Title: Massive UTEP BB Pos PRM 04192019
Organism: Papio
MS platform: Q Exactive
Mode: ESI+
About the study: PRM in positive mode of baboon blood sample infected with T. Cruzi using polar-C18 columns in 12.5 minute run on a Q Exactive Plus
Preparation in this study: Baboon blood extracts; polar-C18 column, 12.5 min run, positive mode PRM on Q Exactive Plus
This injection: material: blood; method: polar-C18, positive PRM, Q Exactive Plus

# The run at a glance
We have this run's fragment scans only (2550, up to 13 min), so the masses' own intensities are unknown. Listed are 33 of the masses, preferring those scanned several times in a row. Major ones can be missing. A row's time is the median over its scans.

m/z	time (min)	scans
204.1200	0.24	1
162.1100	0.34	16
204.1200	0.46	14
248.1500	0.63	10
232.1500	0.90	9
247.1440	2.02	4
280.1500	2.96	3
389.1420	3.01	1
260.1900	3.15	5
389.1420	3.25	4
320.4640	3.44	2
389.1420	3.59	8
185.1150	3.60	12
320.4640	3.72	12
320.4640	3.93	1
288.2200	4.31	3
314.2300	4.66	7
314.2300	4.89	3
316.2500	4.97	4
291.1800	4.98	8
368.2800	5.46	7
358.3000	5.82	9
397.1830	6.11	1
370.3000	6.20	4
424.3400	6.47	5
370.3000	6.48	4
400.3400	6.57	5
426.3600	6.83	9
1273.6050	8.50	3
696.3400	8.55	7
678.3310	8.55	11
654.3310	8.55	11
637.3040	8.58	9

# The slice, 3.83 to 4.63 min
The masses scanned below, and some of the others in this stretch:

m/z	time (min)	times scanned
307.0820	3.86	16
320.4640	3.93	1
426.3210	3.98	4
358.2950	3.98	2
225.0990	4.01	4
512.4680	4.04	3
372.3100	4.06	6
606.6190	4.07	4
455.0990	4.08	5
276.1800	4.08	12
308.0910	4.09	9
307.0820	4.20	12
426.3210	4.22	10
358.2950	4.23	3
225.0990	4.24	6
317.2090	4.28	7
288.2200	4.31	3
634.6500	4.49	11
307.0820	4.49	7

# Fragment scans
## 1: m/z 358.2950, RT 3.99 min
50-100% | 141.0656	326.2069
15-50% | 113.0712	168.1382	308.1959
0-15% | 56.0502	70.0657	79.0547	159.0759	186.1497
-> Ion formula probably C20H40NO4+. A better scan would help confirm this. Much of the strong signal is not assigned to this ion.

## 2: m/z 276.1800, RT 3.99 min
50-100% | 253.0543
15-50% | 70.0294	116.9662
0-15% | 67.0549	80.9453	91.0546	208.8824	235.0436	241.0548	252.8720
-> Small ions: 91.0546 C7H7+, 70.0294 C3H4NO+, 67.0549 C5H7+.

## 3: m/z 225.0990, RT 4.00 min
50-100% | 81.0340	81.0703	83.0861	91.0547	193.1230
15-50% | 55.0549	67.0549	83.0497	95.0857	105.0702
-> Small ions: 105.0702 C8H9+, 95.0857 C7H11+, 91.0547 C7H7+, 83.0861 C6H11+, 81.0703 C6H9+, 67.0549 C5H7+, 55.0549 C4H7+. Possible markers: 91.0547 (benzyl or tropylium).

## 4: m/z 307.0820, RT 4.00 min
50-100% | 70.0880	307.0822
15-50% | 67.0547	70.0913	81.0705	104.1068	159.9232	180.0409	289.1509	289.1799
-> Ion formula probably C15H15O7+. A better scan would help confirm this.

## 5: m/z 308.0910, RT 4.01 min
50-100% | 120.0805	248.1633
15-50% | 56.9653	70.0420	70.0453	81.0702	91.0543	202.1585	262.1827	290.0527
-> Small ions: 91.0543 C7H7+, 81.0702 C6H9+. Possible markers: 91.0543 (benzyl or tropylium).

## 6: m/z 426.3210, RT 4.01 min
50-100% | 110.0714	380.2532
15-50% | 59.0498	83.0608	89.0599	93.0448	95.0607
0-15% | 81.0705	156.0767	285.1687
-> Small ions: 95.0607 C5H7N2+, 89.0599 C4H9O2+, 83.0608 C4H7N2+, 59.0498 C3H7O+. Possible markers: 89.0599 (polyethylene glycol unit).

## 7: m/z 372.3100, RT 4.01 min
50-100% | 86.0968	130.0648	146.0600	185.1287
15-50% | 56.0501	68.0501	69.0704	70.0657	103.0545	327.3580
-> Ion formula probably C21H42NO4+. A better scan would help confirm this.
Annotated peaks: 56.0501 C3H6N+; 68.0501 C4H6N+; 69.0704 C5H9+; 70.0657 C4H8N+; 86.0968 C5H12N+; 103.0545 C8H7+; 130.0648 C9H8N+

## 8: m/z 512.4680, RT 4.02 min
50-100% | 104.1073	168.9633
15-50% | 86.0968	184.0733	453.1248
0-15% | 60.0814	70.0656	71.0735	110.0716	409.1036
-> Small ions: 104.1073 C5H14NO+, 86.0968 C5H12N+, 70.0656 C4H8N+, 60.0814 C3H10N+. Possible markers: 104.1073 (choline).

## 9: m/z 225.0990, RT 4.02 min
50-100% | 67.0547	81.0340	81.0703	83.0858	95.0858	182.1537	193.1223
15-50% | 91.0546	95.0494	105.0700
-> Small ions: 105.0700 C8H9+, 95.0858 C7H11+, 91.0546 C7H7+, 83.0858 C6H11+, 81.0703 C6H9+, 67.0547 C5H7+. Possible markers: 91.0546 (benzyl or tropylium).

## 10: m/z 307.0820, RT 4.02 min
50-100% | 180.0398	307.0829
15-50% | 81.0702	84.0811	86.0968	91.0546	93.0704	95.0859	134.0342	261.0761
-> The ion is C16H11N4O3+. A better scan would help confirm this.

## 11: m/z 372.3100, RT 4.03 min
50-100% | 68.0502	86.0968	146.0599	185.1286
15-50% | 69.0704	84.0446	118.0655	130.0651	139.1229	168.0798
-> Ion formula probably C21H42NO4+. A better scan would help confirm this.
Annotated peaks: 68.0502 C4H6N+; 69.0704 C5H9+; 84.0446 C4H6NO+; 86.0968 C5H12N+; 118.0655 C8H8N+; 130.0651 C9H8N+

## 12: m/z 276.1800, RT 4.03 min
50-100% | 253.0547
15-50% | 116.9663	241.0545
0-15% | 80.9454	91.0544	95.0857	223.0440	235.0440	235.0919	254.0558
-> Small ions: 95.0857 C7H11+, 91.0544 C7H7+.

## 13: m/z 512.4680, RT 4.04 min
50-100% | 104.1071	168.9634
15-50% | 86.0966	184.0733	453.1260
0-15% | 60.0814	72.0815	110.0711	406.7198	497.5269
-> Small ions: 104.1071 C5H14NO+, 86.0966 C5H12N+, 72.0815 C4H10N+, 60.0814 C3H10N+. Possible markers: 104.1071 (choline).

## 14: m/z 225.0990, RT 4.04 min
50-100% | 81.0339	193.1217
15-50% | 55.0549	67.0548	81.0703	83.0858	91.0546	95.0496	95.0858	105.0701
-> Small ions: 105.0701 C8H9+, 95.0858 C7H11+, 91.0546 C7H7+, 83.0858 C6H11+, 81.0703 C6H9+, 67.0548 C5H7+, 55.0549 C4H7+. Possible markers: 91.0546 (benzyl or tropylium).

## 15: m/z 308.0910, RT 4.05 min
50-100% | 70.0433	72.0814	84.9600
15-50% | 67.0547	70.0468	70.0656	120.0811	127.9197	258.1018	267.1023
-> Small ions: 120.0811 C8H10N+, 72.0814 C4H10N+, 70.0656 C4H8N+, 67.0547 C5H7+. Possible markers: 120.0811 (phenylalanine immonium), 70.0656 (proline immonium).

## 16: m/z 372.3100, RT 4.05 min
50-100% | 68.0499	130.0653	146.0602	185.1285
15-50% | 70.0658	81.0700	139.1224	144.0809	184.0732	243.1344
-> Small ions: 144.0809 C10H10N+, 130.0653 C9H8N+, 81.0700 C6H9+, 70.0658 C4H8N+, 68.0499 C4H6N+. Possible markers: 130.0653 (indole methylene), 70.0658 (proline immonium).

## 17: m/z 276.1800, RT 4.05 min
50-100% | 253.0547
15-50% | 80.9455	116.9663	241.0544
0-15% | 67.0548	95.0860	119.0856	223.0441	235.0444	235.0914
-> Small ions: 119.0856 C9H11+, 95.0860 C7H11+, 67.0548 C5H7+.

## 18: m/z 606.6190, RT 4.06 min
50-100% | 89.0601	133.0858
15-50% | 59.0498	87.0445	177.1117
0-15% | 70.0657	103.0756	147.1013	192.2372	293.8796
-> Small ions: 89.0601 C4H9O2+, 87.0445 C4H7O2+, 59.0498 C3H7O+. Possible markers: 89.0601 (polyethylene glycol unit).

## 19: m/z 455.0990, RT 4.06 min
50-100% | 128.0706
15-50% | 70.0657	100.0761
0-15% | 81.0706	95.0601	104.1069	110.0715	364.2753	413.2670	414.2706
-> Small ions: 104.1069 C5H14NO+, 70.0657 C4H8N+. Possible markers: 70.0657 (proline immonium).

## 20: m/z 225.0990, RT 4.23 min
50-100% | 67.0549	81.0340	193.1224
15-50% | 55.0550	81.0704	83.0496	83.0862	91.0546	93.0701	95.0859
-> Small ions: 95.0859 C7H11+, 93.0701 C7H9+, 91.0546 C7H7+, 83.0862 C6H11+, 81.0704 C6H9+, 67.0549 C5H7+, 55.0550 C4H7+. Possible markers: 91.0546 (benzyl or tropylium).

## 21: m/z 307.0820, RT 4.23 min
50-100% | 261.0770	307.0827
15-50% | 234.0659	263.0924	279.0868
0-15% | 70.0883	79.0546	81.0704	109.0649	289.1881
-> C16H11N4O3+; most likely C16H10N4O3 as [M+H]+. No structure assigned.
Annotated peaks: 234.0659 C14H8N3O+ (loss of C2H3NO2); 261.0770 C15H9N4O+ (loss of CH2O2); 263.0924 C15H11N4O+ (loss of CO2); 279.0868 C15H11N4O2+ (loss of CO); 307.0827 C16H11N4O3+ precursor

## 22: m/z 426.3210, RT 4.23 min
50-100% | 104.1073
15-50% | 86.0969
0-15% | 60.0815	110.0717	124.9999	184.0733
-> Small ions: 104.1073 C5H14NO+, 86.0969 C5H12N+, 60.0815 C3H10N+. Possible markers: 104.1073 (choline).

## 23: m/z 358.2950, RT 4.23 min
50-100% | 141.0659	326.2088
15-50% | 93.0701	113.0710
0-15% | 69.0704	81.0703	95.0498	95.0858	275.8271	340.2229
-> Ion formula probably C20H40NO4+. A better scan would help confirm this.

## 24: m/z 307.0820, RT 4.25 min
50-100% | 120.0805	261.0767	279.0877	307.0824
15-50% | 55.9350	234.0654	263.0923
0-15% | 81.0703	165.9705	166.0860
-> Precursor loses CO to 279.0877, CO2 to 263.0923, CH2O2 to 261.0767. Small ions: 81.0703 C6H9+. Ranked ion formulas (unconfirmed): C16H11N4O3+ 0.38.

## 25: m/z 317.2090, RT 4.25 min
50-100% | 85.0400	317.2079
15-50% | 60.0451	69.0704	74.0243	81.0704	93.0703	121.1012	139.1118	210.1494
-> Small ions: 93.0703 C7H9+, 85.0400 C3H5N2O+, 81.0704 C6H9+, 74.0243 C2H4NO2+, 69.0704 C5H9+, 60.0451 C2H6NO+.

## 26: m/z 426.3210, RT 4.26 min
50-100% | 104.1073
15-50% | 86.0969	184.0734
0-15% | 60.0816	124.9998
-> Small ions: 104.1073 C5H14NO+, 86.0969 C5H12N+, 60.0816 C3H10N+. Possible markers: 104.1073 (choline).

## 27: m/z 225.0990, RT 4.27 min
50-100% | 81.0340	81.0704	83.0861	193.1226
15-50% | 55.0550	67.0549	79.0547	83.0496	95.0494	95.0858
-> Small ions: 95.0858 C7H11+, 83.0861 C6H11+, 81.0704 C6H9+, 79.0547 C6H7+, 67.0549 C5H7+, 55.0550 C4H7+.

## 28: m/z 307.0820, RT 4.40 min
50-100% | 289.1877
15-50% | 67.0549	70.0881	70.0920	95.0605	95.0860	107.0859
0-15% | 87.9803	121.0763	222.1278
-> The ion is C16H11N4O3+. A better scan would help confirm this.

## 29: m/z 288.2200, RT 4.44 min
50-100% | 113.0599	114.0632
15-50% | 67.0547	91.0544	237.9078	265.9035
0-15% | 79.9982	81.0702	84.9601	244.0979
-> Small ions: 81.0702 C6H9+, 67.0547 C5H7+.

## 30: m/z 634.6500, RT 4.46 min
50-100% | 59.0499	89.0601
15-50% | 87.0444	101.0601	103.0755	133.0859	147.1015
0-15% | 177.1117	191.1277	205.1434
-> Small ions: 89.0601 C4H9O2+, 87.0444 C4H7O2+, 59.0499 C3H7O+. Possible markers: 89.0601 (polyethylene glycol unit).

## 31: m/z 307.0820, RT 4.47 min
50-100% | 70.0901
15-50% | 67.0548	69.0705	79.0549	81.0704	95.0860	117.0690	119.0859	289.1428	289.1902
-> Small ions: 119.0859 C9H11+, 95.0860 C7H11+, 81.0704 C6H9+, 79.0549 C6H7+, 69.0705 C5H9+, 67.0548 C5H7+.

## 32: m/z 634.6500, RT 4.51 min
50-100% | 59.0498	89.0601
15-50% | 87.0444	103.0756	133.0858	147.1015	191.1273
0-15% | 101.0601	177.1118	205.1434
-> Small ions: 89.0601 C4H9O2+, 87.0444 C4H7O2+, 59.0498 C3H7O+. Possible markers: 89.0601 (polyethylene glycol unit).

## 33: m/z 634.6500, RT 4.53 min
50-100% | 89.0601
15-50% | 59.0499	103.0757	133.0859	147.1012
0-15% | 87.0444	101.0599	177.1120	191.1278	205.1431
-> Small ions: 89.0601 C4H9O2+, 87.0444 C4H7O2+, 59.0499 C3H7O+. Possible markers: 89.0601 (polyethylene glycol unit).

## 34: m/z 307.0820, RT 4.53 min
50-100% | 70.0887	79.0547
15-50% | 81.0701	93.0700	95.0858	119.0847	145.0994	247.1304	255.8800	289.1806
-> Small ions: 95.0858 C7H11+, 93.0700 C7H9+, 81.0701 C6H9+, 79.0547 C6H7+.

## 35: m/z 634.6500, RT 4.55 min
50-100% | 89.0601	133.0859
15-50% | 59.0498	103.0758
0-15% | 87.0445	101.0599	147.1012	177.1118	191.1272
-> Small ions: 89.0601 C4H9O2+, 87.0445 C4H7O2+, 59.0498 C3H7O+. Possible markers: 89.0601 (polyethylene glycol unit).

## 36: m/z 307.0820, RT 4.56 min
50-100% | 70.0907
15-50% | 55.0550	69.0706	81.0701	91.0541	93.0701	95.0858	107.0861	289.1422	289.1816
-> Ion formula probably C16H11N4O3+. This spectrum alone may not be enough to confirm it.

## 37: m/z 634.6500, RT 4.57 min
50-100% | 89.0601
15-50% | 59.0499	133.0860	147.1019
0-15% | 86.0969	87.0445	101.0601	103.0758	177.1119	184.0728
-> Small ions: 89.0601 C4H9O2+, 87.0445 C4H7O2+, 86.0969 C5H12N+, 59.0499 C3H7O+. Possible markers: 89.0601 (polyethylene glycol unit).

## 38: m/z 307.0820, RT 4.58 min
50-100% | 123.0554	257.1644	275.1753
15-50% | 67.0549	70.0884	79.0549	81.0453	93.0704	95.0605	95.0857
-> Small ions: 95.0857 C7H11+, 95.0605 C5H7N2+, 93.0704 C7H9+, 81.0453 C4H5N2+, 79.0549 C6H7+, 67.0549 C5H7+.

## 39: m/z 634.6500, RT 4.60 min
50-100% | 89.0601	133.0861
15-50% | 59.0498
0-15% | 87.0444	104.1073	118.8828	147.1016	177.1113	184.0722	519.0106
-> Small ions: 104.1073 C5H14NO+, 89.0601 C4H9O2+, 87.0444 C4H7O2+, 59.0498 C3H7O+. Possible markers: 89.0601 (polyethylene glycol unit).

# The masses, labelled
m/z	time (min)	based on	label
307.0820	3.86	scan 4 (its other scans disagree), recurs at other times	tentatively C15H15O7+ (perhaps background, or a peak's tail)
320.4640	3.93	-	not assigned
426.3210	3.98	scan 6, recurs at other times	not assigned (perhaps background, or a peak's tail)
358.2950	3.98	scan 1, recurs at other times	tentatively C20H40NO4+ (the spectrum may be mixed) (perhaps background, or a peak's tail)
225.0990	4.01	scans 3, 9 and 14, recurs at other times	not assigned (perhaps background, or a peak's tail)
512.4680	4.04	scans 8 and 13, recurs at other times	not assigned (perhaps background, or a peak's tail)
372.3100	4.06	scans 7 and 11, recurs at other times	tentatively C21H42NO4+ (perhaps background, or a peak's tail)
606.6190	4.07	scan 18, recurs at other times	not assigned (perhaps background, or a peak's tail)
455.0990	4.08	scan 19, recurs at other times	not assigned (perhaps background, or a peak's tail)
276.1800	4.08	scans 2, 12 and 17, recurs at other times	not assigned (perhaps background, or a peak's tail)
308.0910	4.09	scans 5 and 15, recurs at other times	not assigned (perhaps background, or a peak's tail)
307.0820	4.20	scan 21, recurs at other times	probably C16H10N4O3 [M+H]+ (perhaps background, or a peak's tail)
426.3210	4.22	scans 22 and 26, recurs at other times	not assigned (perhaps background, or a peak's tail)
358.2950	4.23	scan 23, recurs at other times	tentatively C20H40NO4+ (perhaps background, or a peak's tail)
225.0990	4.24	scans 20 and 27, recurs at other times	not assigned (perhaps background, or a peak's tail)
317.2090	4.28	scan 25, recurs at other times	not assigned (perhaps background, or a peak's tail)
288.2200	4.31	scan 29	not assigned
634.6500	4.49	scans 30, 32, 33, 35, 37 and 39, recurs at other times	not assigned (perhaps background, or a peak's tail)
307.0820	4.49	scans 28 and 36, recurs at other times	probably C16H11N4O3+ (perhaps background, or a peak's tail)